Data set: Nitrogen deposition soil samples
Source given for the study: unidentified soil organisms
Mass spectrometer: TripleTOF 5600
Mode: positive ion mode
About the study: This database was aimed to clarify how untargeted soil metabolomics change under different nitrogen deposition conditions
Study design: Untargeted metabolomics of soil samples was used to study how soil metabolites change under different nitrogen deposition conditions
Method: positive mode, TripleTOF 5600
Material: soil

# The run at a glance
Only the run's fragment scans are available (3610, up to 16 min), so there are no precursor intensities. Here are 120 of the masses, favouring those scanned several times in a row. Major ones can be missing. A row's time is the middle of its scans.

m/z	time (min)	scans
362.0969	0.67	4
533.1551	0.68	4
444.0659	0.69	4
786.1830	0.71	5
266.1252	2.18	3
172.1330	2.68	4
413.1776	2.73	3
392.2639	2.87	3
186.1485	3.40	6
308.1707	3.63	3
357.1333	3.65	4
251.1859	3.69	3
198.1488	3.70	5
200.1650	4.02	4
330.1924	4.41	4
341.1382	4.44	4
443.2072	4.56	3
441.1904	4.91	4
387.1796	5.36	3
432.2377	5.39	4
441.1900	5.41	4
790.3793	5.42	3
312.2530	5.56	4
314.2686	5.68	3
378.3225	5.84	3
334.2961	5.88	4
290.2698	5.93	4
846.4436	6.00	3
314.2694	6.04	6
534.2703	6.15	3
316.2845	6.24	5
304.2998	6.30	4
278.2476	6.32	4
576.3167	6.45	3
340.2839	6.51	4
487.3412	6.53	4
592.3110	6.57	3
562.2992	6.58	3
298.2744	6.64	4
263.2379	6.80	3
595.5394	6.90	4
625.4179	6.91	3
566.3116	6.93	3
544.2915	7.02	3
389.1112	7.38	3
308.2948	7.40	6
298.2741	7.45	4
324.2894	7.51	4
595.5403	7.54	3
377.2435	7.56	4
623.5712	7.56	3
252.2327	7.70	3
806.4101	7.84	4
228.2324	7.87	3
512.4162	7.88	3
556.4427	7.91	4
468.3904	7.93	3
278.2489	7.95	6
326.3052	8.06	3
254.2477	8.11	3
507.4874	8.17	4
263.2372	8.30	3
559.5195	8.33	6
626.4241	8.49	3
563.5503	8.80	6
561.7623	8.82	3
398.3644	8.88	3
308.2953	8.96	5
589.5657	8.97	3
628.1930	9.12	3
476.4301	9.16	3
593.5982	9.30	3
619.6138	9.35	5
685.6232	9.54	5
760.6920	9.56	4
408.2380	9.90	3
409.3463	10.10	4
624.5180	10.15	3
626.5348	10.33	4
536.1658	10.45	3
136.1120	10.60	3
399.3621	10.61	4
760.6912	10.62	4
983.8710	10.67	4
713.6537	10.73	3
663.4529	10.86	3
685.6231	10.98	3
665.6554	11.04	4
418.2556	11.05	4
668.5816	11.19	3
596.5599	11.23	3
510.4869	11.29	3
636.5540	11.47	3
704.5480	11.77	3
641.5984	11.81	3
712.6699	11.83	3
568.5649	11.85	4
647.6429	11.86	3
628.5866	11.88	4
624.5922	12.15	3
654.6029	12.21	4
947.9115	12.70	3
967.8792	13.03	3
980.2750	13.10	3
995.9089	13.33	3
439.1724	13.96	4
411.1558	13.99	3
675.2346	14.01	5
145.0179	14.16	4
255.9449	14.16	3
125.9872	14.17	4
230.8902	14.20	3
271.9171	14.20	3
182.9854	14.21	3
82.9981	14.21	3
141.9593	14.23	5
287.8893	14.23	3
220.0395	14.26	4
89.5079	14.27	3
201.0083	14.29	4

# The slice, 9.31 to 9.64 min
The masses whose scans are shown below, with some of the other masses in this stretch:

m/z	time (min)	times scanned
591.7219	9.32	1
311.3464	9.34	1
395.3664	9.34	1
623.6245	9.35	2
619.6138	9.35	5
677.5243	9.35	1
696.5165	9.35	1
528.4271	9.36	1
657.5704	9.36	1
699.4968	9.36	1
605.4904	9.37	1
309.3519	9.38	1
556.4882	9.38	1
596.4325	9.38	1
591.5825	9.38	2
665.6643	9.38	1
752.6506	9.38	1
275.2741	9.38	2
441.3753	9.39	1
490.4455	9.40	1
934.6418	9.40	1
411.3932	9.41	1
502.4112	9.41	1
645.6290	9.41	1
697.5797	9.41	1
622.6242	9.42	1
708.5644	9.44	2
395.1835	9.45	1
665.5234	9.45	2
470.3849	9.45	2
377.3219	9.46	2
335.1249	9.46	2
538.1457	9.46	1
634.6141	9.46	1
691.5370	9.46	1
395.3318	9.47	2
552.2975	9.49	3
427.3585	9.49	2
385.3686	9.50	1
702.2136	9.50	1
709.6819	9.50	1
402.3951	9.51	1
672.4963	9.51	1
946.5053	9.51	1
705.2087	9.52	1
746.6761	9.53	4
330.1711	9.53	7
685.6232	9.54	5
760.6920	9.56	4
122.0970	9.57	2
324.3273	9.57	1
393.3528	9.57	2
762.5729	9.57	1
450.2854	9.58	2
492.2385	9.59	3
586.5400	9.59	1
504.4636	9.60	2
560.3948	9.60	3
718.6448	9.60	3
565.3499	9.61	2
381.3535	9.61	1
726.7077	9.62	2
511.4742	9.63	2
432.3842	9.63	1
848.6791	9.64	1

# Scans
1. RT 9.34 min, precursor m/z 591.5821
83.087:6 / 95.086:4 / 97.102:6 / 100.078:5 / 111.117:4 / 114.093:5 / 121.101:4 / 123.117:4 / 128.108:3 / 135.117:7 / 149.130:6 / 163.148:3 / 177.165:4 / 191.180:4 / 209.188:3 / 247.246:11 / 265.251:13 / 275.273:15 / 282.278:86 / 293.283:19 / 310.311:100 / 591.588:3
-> Best ion formula, uncertain: C38H75N2O2+. (p = 0.68).
Peak formulas, by exact mass:
- 591.588 C38H75N2O2+ (precursor)
- 310.311 C20H40NO+
- 293.283 C20H37O+
- 282.278 C18H36NO+
- 275.273 C20H35+
- 265.251 C18H33O+
- 191.180 C14H23+
- 135.117 C10H15+
- 114.093 C6H12NO+
- 111.117 C8H15+
- 97.102 C7H13+
- 95.086 C7H11+

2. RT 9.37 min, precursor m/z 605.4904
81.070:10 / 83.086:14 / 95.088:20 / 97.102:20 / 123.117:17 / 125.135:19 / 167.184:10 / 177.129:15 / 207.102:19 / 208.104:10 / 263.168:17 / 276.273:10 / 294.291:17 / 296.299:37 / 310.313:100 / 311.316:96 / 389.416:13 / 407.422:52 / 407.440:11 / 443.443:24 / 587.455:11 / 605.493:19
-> Fragments with one fitting formula: 123.117 C9H15+, 97.102 C7H13+, 83.086 C6H11+, 81.070 C6H9+.

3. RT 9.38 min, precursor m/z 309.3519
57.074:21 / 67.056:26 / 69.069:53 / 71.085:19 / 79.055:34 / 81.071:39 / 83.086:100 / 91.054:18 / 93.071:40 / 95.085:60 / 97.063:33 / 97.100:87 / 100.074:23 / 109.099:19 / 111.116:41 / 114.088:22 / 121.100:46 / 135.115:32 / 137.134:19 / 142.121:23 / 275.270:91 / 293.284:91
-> Fragments with one fitting formula: 111.116 C8H15+, 97.100 C7H13+, 95.085 C7H11+, 83.086 C6H11+, 81.071 C6H9+, 79.055 C6H7+, 71.085 C5H11+, 69.069 C5H9+.

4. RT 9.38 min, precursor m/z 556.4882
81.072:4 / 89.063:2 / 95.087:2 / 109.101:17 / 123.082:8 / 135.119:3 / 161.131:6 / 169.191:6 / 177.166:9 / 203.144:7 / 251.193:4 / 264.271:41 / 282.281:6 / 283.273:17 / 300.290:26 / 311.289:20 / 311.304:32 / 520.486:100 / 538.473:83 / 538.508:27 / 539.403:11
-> Best ion formula, uncertain: C33H66NO5+. A better scan would help confirm this.

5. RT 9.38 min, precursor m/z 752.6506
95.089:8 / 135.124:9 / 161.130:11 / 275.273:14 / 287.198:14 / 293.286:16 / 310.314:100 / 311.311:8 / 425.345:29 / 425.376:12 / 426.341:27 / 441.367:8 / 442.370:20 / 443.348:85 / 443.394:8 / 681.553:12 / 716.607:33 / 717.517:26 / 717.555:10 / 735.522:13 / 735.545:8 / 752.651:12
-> Unassigned.

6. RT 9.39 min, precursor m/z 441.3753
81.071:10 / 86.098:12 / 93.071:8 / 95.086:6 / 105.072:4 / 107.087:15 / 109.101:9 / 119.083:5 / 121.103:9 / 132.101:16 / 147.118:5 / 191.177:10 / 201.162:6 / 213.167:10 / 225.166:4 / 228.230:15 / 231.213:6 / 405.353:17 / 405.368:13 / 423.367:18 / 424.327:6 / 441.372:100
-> Precursor loses H2O to 423.367, 2 H2O to 405.353. Fragments with one fitting formula: 109.101 C8H13+, 95.086 C7H11+, 93.071 C7H9+, 86.098 C5H12N+, 81.071 C6H9+.

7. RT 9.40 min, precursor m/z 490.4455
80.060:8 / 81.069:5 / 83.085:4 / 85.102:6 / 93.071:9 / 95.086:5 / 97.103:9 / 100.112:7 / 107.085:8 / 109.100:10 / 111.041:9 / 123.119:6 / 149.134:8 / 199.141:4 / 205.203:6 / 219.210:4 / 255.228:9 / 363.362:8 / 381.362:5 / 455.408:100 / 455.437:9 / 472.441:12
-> Precursor loses H2O + NH3 to 455.408. Fragments with one fitting formula: 149.134 C11H17+, 107.085 C8H11+, 100.112 C6H14N+, 95.086 C7H11+, 93.071 C7H9+, 85.102 C6H13+. Candidate ion formulas, none certain: C28H60NO5+ 0.29.

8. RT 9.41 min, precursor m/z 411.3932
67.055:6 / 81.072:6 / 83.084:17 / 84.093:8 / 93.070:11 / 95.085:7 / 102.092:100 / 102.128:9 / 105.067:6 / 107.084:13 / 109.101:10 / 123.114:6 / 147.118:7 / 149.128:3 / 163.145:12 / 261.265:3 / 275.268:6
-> Composition C25H51N2O2+; not identified further. (p = 0.91).
Peak formulas, by exact mass:
- 275.268 C15H35N2O2+ (C10H16 lost)
- 163.145 C7H19N2O2+
- 147.118 C11H15+
- 109.101 C8H13+
- 107.084 C8H11+
- 102.128 C6H16N+
- 102.092 C5H12NO+
- 95.085 C7H11+
- 93.070 C7H9+
- 83.084 C6H11+
- 67.055 C5H7+

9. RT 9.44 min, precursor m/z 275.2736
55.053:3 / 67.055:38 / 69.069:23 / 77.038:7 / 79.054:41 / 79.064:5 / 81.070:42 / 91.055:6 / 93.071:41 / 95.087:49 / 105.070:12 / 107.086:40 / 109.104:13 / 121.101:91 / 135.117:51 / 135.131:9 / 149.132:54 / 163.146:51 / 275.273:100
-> Composition C20H35+; not identified further. (p = 0.99).
Peak formulas, by exact mass:
- 275.273 C20H35+ (precursor)
- 149.132 C11H17+ (C9H18 lost)
- 135.117 C10H15+ (C10H20 lost)
- 121.101 C9H13+ (C11H22 lost)
- 107.086 C8H11+ (C12H24 lost)
- 105.070 C8H9+ (C12H26 lost)
- 93.071 C7H9+ (C13H26 lost)
- 91.055 C7H7+ (C13H28 lost)
- 81.070 C6H9+ (C14H26 lost)
- 79.054 C6H7+ (C14H28 lost)
- 77.038 C6H5+ (C14H30 lost)
- 69.069 C5H9+
- 67.055 C5H7+

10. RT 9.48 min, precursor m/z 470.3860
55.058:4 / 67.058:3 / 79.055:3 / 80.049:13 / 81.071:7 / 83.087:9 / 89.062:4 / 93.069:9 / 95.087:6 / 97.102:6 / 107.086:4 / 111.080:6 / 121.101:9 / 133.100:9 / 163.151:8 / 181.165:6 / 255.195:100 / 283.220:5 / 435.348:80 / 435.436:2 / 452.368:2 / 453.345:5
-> Level 3: DG 12:1_12:1 | C27H48O5 | [M+NH4]+.
Peak formulas, by exact mass:
- 435.348 C27H47O4+ (H2O + NH3 lost)
- 255.195 C15H27O3+
- 133.100 C10H13+
- 121.101 C9H13+
- 111.080 C7H11O+
- 107.086 C8H11+
- 97.102 C7H13+
- 95.087 C7H11+
- 93.069 C7H9+
- 83.087 C6H11+
- 81.071 C6H9+
- 80.049 C5H6N+

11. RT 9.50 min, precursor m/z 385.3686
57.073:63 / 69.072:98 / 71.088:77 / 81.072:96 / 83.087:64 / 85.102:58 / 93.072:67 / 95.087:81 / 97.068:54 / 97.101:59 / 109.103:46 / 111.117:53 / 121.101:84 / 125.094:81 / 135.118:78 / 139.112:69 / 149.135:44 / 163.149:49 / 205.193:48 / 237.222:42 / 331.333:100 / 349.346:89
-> Likely formula C24H48O3 ([M+H]+, ion C24H49O3+). (p = 0.98).
Chance of each structure for C24H48O3 [M+H]+:
- 28% 24-hydroxytetracosanoate, O=C(O)CCCCCCCCCCCCCCCCCCCCCCCO
- 3% 15-hydroxytetracosanoic acid, CCCCCCCCCC(O)CCCCCCCCCCCCCC(=O)O
- 69% not listed
Peak formulas, by exact mass:
- 349.346 C24H45O+ (2 H2O lost)
- 331.333 C24H43+ (3 H2O lost)
- 163.149 C12H19+
- 139.112 C9H15O+
- 135.118 C10H15+
- 121.101 C9H13+
- 111.117 C8H15+
- 109.103 C8H13+
- 97.101 C7H13+
- 95.087 C7H11+
- 85.102 C6H13+
- 83.087 C6H11+

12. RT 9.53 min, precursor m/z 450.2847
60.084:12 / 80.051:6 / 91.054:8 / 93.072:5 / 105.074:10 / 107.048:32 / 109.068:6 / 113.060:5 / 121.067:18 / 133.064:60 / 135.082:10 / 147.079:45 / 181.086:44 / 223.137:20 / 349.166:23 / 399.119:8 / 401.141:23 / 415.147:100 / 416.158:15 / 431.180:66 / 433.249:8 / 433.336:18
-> Composition C25H40NO6+; not identified further. A better scan would help confirm this. Some main peaks are unassigned, so the spectrum may be mixed.

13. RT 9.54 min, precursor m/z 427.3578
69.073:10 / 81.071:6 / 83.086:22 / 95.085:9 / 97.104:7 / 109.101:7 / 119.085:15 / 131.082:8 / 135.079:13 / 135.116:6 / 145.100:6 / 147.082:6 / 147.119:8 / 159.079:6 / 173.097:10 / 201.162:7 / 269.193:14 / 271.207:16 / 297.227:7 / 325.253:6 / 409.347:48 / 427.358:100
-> Composition C29H47O2+; not identified further. (p = 0.98). Likely class: Steroids and steroid derivatives.
Peak formulas, by exact mass:
- 427.358 C29H47O2+ (precursor)
- 409.347 C29H45O+ (H2O lost)
- 325.253 C23H33O+ (C6H14O lost)
- 271.207 C19H27O+ (C10H20O lost)
- 201.162 C15H21+
- 173.097 C12H13O+
- 145.100 C11H13+
- 135.116 C10H15+
- 119.085 C9H11+
- 109.101 C8H13+
- 95.085 C7H11+
- 83.086 C6H11+
- 81.071 C6H9+

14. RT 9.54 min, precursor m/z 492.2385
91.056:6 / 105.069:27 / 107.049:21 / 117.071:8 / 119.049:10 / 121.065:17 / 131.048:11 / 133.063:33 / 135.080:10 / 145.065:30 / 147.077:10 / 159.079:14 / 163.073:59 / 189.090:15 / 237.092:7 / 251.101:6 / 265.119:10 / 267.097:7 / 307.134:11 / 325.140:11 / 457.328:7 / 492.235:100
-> Composition C29H34NO6+; not identified further. (p = 0.99).
Peak formulas, by exact mass:
- 492.235 C29H34NO6+ (precursor)
- 307.134 C20H19O3+ (C9H15NO3 lost)
- 237.092 C16H13O2+
- 189.090 C12H13O2+
- 159.079 C11H11O+
- 145.065 C10H9O+
- 135.080 C9H11O+
- 131.048 C9H7O+
- 121.065 C8H9O+
- 119.049 C8H7O+
- 117.071 C9H9+
- 107.049 C7H7O+
- 105.069 C8H9+

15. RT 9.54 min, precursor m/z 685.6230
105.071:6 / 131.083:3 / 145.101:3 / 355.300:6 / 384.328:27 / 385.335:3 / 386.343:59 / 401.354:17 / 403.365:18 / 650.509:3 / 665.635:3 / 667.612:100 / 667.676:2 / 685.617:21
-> Likely formula C44H80N2O3 ([M+H]+, ion C44H81N2O3+). (p = 0.88). Likely class: Fatty Acyls.
Chance of each structure for C44H80N2O3 [M+H]+:
- 23% CCCCCCCCCCCCCCCCCC(=O)NCc1cccc(CNC(=O)CCCCCCCCCCC(O)CCCCCC)c1
- 3% CCCCCCCCCCCCCCCCCC(=O)NCc1cccc(CNC(=O)CCCCCCCCCCCCCCCCCO)c1 (in silico)
- 74% not listed
Peak formulas, by exact mass:
- 685.617 C44H81N2O3+ (precursor)
- 667.612 C44H79N2O2+ (H2O lost)
- 403.365 C26H47N2O+
- 401.354 C26H45N2O+
- 386.343 C26H44NO+
- 384.328 C26H42NO+
- 355.300 C25H39O+
- 105.071 C8H9+

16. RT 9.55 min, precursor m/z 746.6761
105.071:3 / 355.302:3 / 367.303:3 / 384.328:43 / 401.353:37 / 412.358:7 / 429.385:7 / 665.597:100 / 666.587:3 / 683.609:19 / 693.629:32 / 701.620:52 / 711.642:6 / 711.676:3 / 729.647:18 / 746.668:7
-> Best ion formula, uncertain: C46H88N3O4+. Another ion of the same compound would help confirm this. (p = 0.66).
Peak formulas, by exact mass:
- 746.668 C46H88N3O4+ (precursor)
- 729.647 C46H85N2O4+ (NH3 lost)
- 711.642 C46H83N2O3+ (H2O + NH3 lost)
- 701.620 C44H81N2O4+ (C2H7N lost)
- 693.629 C46H81N2O2+ (2 H2O + NH3 lost)
- 683.609 C44H79N2O3+
- 665.597 C44H77N2O2+
- 429.385 C28H49N2O+
- 401.353 C26H45N2O+
- 384.328 C26H42NO+

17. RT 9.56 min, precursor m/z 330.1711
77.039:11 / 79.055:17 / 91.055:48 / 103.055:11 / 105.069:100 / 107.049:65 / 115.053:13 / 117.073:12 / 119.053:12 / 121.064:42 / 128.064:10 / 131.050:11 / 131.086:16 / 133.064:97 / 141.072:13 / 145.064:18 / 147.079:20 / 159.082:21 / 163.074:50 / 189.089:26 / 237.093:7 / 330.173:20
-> [M+NH4]+ of C19H20O4; a weak lead is c1cc(OCC2CO2)ccc1Cc1ccc(OCC2CO2)cc1 or something close to it. (p = 0.56).
Chance of each structure for C19H20O4 [M+NH4]+:
- 30% c1cc(OCC2CO2)ccc1Cc1ccc(OCC2CO2)cc1
- 12% c1ccc(OCC2CO2)c(Cc2ccccc2OCC2CO2)c1
- 7% c1ccc(OCC2CO2)c(Cc2ccc(OCC3CO3)cc2)c1
- 51% not listed
Peak formulas, by exact mass:
- 330.173 C19H24NO4+ (precursor)
- 237.093 C16H13O2+
- 163.074 C10H11O2+ (C9H13NO2 lost)
- 159.082 C11H11O+ (C8H13NO3 lost)
- 147.079 C10H11O+ (C9H13NO3 lost)
- 145.064 C10H9O+ (C9H15NO3 lost)
- 133.064 C9H9O+ (C10H15NO3 lost)
- 131.086 C10H11+ (C9H13NO4 lost)
- 131.050 C9H7O+ (C10H17NO3 lost)
- 121.064 C8H9O+
- 107.049 C7H7O+
- 105.069 C8H9+
- 103.055 C8H7+
- 91.055 C7H7+
- 79.055 C6H7+
- 77.039 C6H5+

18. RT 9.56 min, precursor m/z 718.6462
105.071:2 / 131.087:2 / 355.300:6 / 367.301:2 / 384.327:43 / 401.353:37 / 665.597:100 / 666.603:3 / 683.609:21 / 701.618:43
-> Likely formula C44H80N2O4 ([M+NH4]+, ion C44H84N3O4+). (p = 0.72).
Peak formulas, by exact mass:
- 701.618 C44H81N2O4+ (NH3 lost)
- 683.609 C44H79N2O3+ (H2O + NH3 lost)
- 665.597 C44H77N2O2+ (2 H2O + NH3 lost)
- 401.353 C26H45N2O+
- 384.327 C26H42NO+
- 355.300 C25H39O+

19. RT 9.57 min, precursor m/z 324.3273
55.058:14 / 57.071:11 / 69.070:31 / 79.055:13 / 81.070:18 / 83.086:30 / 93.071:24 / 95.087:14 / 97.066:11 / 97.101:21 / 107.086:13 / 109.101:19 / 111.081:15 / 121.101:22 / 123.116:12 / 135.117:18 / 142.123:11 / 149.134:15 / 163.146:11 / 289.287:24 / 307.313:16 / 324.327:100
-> Composition C21H42NO+; not identified further. (p = 1.00). Likely class: Fatty Acyls.
Peak formulas, by exact mass:
- 324.327 C21H42NO+ (precursor)
- 289.287 C21H37+ (H2O + NH3 lost)
- 142.123 C8H16NO+ (C13H26 lost)
- 135.117 C10H15+
- 123.116 C9H15+
- 121.101 C9H13+
- 111.081 C7H11O+
- 109.101 C8H13+
- 107.086 C8H11+
- 97.101 C7H13+
- 95.087 C7H11+
- 93.071 C7H9+
- 83.086 C6H11+
- 81.070 C6H9+
- 79.055 C6H7+
- 69.070 C5H9+
- 57.071 C4H9+

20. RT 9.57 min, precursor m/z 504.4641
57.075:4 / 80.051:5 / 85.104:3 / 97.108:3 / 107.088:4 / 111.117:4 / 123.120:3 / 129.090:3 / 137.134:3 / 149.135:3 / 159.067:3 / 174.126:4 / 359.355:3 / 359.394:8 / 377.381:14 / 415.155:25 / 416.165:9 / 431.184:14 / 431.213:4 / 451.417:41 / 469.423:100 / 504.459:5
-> Likely the lipid MG 26:0;O (C29H58O5, [M+NH4]+). (p = 0.79).
Peak formulas, by exact mass:
- 504.459 C29H62NO5+ (precursor)
- 469.423 C29H57O4+ (H2O + NH3 lost)
- 451.417 C29H55O3+ (2 H2O + NH3 lost)
- 377.381 C26H49O+

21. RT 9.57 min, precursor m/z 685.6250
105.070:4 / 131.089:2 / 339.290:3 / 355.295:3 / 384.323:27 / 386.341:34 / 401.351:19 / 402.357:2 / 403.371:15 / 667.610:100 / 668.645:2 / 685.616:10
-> Likely formula C44H80N2O3 ([M+H]+, ion C44H81N2O3+). (p = 0.88). Likely class: Fatty Acyls.
Chance of each structure for C44H80N2O3 [M+H]+:
- 23% CCCCCCCCCCCCCCCCCC(=O)NCc1cccc(CNC(=O)CCCCCCCCCCC(O)CCCCCC)c1
- 3% CCCCCCCCCCCCCCCCCC(=O)NCc1cccc(CNC(=O)CCCCCCCCCCCCCCCCCO)c1 (in silico)
- 74% not listed
Peak formulas, by exact mass:
- 685.616 C44H81N2O3+ (precursor)
- 667.610 C44H79N2O2+ (H2O lost)
- 403.371 C26H47N2O+
- 401.351 C26H45N2O+
- 386.341 C26H44NO+
- 384.323 C26H42NO+

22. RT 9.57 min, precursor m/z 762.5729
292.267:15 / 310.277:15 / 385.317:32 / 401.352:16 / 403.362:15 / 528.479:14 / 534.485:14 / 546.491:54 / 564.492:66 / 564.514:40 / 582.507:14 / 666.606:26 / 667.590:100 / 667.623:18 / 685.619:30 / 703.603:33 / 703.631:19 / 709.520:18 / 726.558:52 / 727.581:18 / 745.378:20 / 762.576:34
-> Precursor loses C6H12O6 to 582.507.

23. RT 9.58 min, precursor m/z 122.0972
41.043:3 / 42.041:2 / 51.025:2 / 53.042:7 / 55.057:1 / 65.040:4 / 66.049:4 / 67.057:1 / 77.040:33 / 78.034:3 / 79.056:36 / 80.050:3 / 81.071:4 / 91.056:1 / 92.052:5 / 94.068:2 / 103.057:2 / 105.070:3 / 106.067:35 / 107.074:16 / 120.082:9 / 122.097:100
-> Composition C8H12N+; not identified further. A better scan would help confirm this.

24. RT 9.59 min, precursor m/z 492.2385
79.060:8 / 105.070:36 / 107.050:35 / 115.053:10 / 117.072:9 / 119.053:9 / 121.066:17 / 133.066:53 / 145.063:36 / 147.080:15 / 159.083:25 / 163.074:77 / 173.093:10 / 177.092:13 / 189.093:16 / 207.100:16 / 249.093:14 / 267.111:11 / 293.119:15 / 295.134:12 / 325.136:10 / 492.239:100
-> Likely formula C29H30O6 ([M+NH4]+, ion C29H34NO6+). (p = 0.94).
Chance of each structure for C29H30O6 [M+NH4]+:
- 9% c1ccc(OCC2CO2)c(Cc2cccc(Cc3ccccc3OCC3CO3)c2OCC2CO2)c1
- 6% CC(c1ccc(OCC2CO2)cc1)(c1ccc(OCC2CO2)cc1)c1ccc(OCC2CO2)cc1
- 4% c1cc(OCC2CO2)ccc1Cc1ccc(Cc2ccc(OCC3CO3)cc2)c(OCC2CO2)c1
- 81% not listed
Peak formulas, by exact mass:
- 492.239 C29H34NO6+ (precursor)
- 295.134 C19H19O3+ (C10H15NO3 lost)
- 293.119 C19H17O3+ (C10H17NO3 lost)
- 249.093 C17H13O2+
- 207.100 C12H15O3+
- 177.092 C11H13O2+
- 163.074 C10H11O2+
- 147.080 C10H11O+
- 145.063 C10H9O+
- 133.066 C9H9O+
- 115.053 C9H7+
- 107.050 C7H7O+
- 105.070 C8H9+

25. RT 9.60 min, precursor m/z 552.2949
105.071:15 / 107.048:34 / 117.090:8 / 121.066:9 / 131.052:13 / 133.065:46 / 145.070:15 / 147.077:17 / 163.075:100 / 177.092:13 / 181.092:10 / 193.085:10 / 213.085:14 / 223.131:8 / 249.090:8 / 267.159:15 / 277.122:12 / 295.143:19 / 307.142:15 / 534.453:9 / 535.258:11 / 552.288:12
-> Best ion formula, uncertain: C32H42NO7+. (p = 0.80).
Peak formulas, by exact mass:
- 277.122 C19H17O2+
- 267.159 C15H23O4+
- 249.090 C17H13O2+
- 193.085 C11H13O3+
- 177.092 C11H13O2+
- 163.075 C10H11O2+
- 133.065 C9H9O+
- 121.066 C8H9O+
- 117.090 C6H13O2+
- 107.048 C7H7O+
- 105.071 C8H9+

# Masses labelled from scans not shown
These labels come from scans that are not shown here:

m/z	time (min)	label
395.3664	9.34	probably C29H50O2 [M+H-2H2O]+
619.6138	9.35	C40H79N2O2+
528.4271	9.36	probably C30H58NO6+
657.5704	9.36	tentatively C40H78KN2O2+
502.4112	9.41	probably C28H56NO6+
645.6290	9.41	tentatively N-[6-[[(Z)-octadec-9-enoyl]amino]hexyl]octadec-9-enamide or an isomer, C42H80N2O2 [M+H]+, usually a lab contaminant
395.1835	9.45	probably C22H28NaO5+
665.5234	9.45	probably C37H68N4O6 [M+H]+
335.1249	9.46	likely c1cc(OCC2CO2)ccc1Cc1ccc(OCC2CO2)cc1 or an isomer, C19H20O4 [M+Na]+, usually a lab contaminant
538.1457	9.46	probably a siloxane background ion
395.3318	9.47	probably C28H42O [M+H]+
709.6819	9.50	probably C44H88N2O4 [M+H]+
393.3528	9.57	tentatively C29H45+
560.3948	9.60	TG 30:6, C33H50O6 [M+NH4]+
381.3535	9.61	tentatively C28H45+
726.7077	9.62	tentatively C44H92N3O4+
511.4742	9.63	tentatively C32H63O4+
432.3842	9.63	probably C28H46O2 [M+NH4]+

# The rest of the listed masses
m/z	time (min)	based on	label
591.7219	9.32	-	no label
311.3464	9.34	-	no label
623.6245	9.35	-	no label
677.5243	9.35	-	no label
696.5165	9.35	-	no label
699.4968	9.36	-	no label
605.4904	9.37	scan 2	no label
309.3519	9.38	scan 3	no label
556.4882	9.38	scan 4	tentatively C33H66NO5+
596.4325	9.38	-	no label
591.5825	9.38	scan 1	tentatively C38H75N2O2+
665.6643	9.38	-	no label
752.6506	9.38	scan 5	no label
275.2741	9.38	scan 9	C20H35+
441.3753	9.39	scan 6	no label
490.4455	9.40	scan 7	no label
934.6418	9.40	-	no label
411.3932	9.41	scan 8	C25H51N2O2+
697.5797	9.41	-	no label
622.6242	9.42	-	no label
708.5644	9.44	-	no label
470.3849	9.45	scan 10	DG 12:1_12:1, C27H48O5 [M+NH4]+
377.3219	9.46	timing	probably [M+H-H2O]+ of the molecule that gives 395.3318 (C28H42O)
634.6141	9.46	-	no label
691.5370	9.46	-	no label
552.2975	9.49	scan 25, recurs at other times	tentatively C32H42NO7+ (perhaps background, or a peak's tail)
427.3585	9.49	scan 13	C29H47O2+
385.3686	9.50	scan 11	probably C24H48O3 [M+H]+
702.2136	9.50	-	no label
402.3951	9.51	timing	probably [M+NH4]+ of the molecule that gives 385.3686 (C24H48O3)
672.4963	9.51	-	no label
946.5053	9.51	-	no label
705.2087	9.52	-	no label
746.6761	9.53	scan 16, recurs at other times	tentatively C46H88N3O4+ (perhaps background, or a peak's tail)
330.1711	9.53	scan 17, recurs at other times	tentatively c1cc(OCC2CO2)ccc1Cc1ccc(OCC2CO2)cc1 or an isomer, C19H20O4 [M+NH4]+, usually a lab contaminant (perhaps background, or a peak's tail)
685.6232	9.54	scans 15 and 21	probably C44H80N2O3 [M+H]+
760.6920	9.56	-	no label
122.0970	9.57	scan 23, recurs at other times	probably C8H12N+ (perhaps background, or a peak's tail)
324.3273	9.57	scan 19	C21H42NO+
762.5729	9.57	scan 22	no label
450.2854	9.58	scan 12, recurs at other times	probably C25H40NO6+ (the spectrum may be mixed) (perhaps background, or a peak's tail)
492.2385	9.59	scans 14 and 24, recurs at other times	probably C29H30O6 [M+NH4]+ (perhaps background, or a peak's tail)
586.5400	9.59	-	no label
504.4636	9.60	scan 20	likely MG 26:0;O, C29H58O5 [M+NH4]+
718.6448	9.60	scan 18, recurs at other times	probably C44H80N2O4 [M+NH4]+ (perhaps background, or a peak's tail)
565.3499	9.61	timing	probably [M+Na]+ of the molecule that gives 560.3948 (TG 30:6)
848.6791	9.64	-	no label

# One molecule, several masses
- At 9.47 min, 2 masses probably come from one molecule, C28H42O: 395.3318 [M+H]+ and 377.3219 [M+H-H2O]+.
- At 9.50 min, 2 masses probably come from one molecule, C24H48O3: 385.3686 [M+H]+ and 402.3951 [M+NH4]+.
- At 9.60 min, 2 masses probably come from one molecule, TG 30:6 (C33H50O6): 560.3948 [M+NH4]+ and 565.3499 [M+Na]+.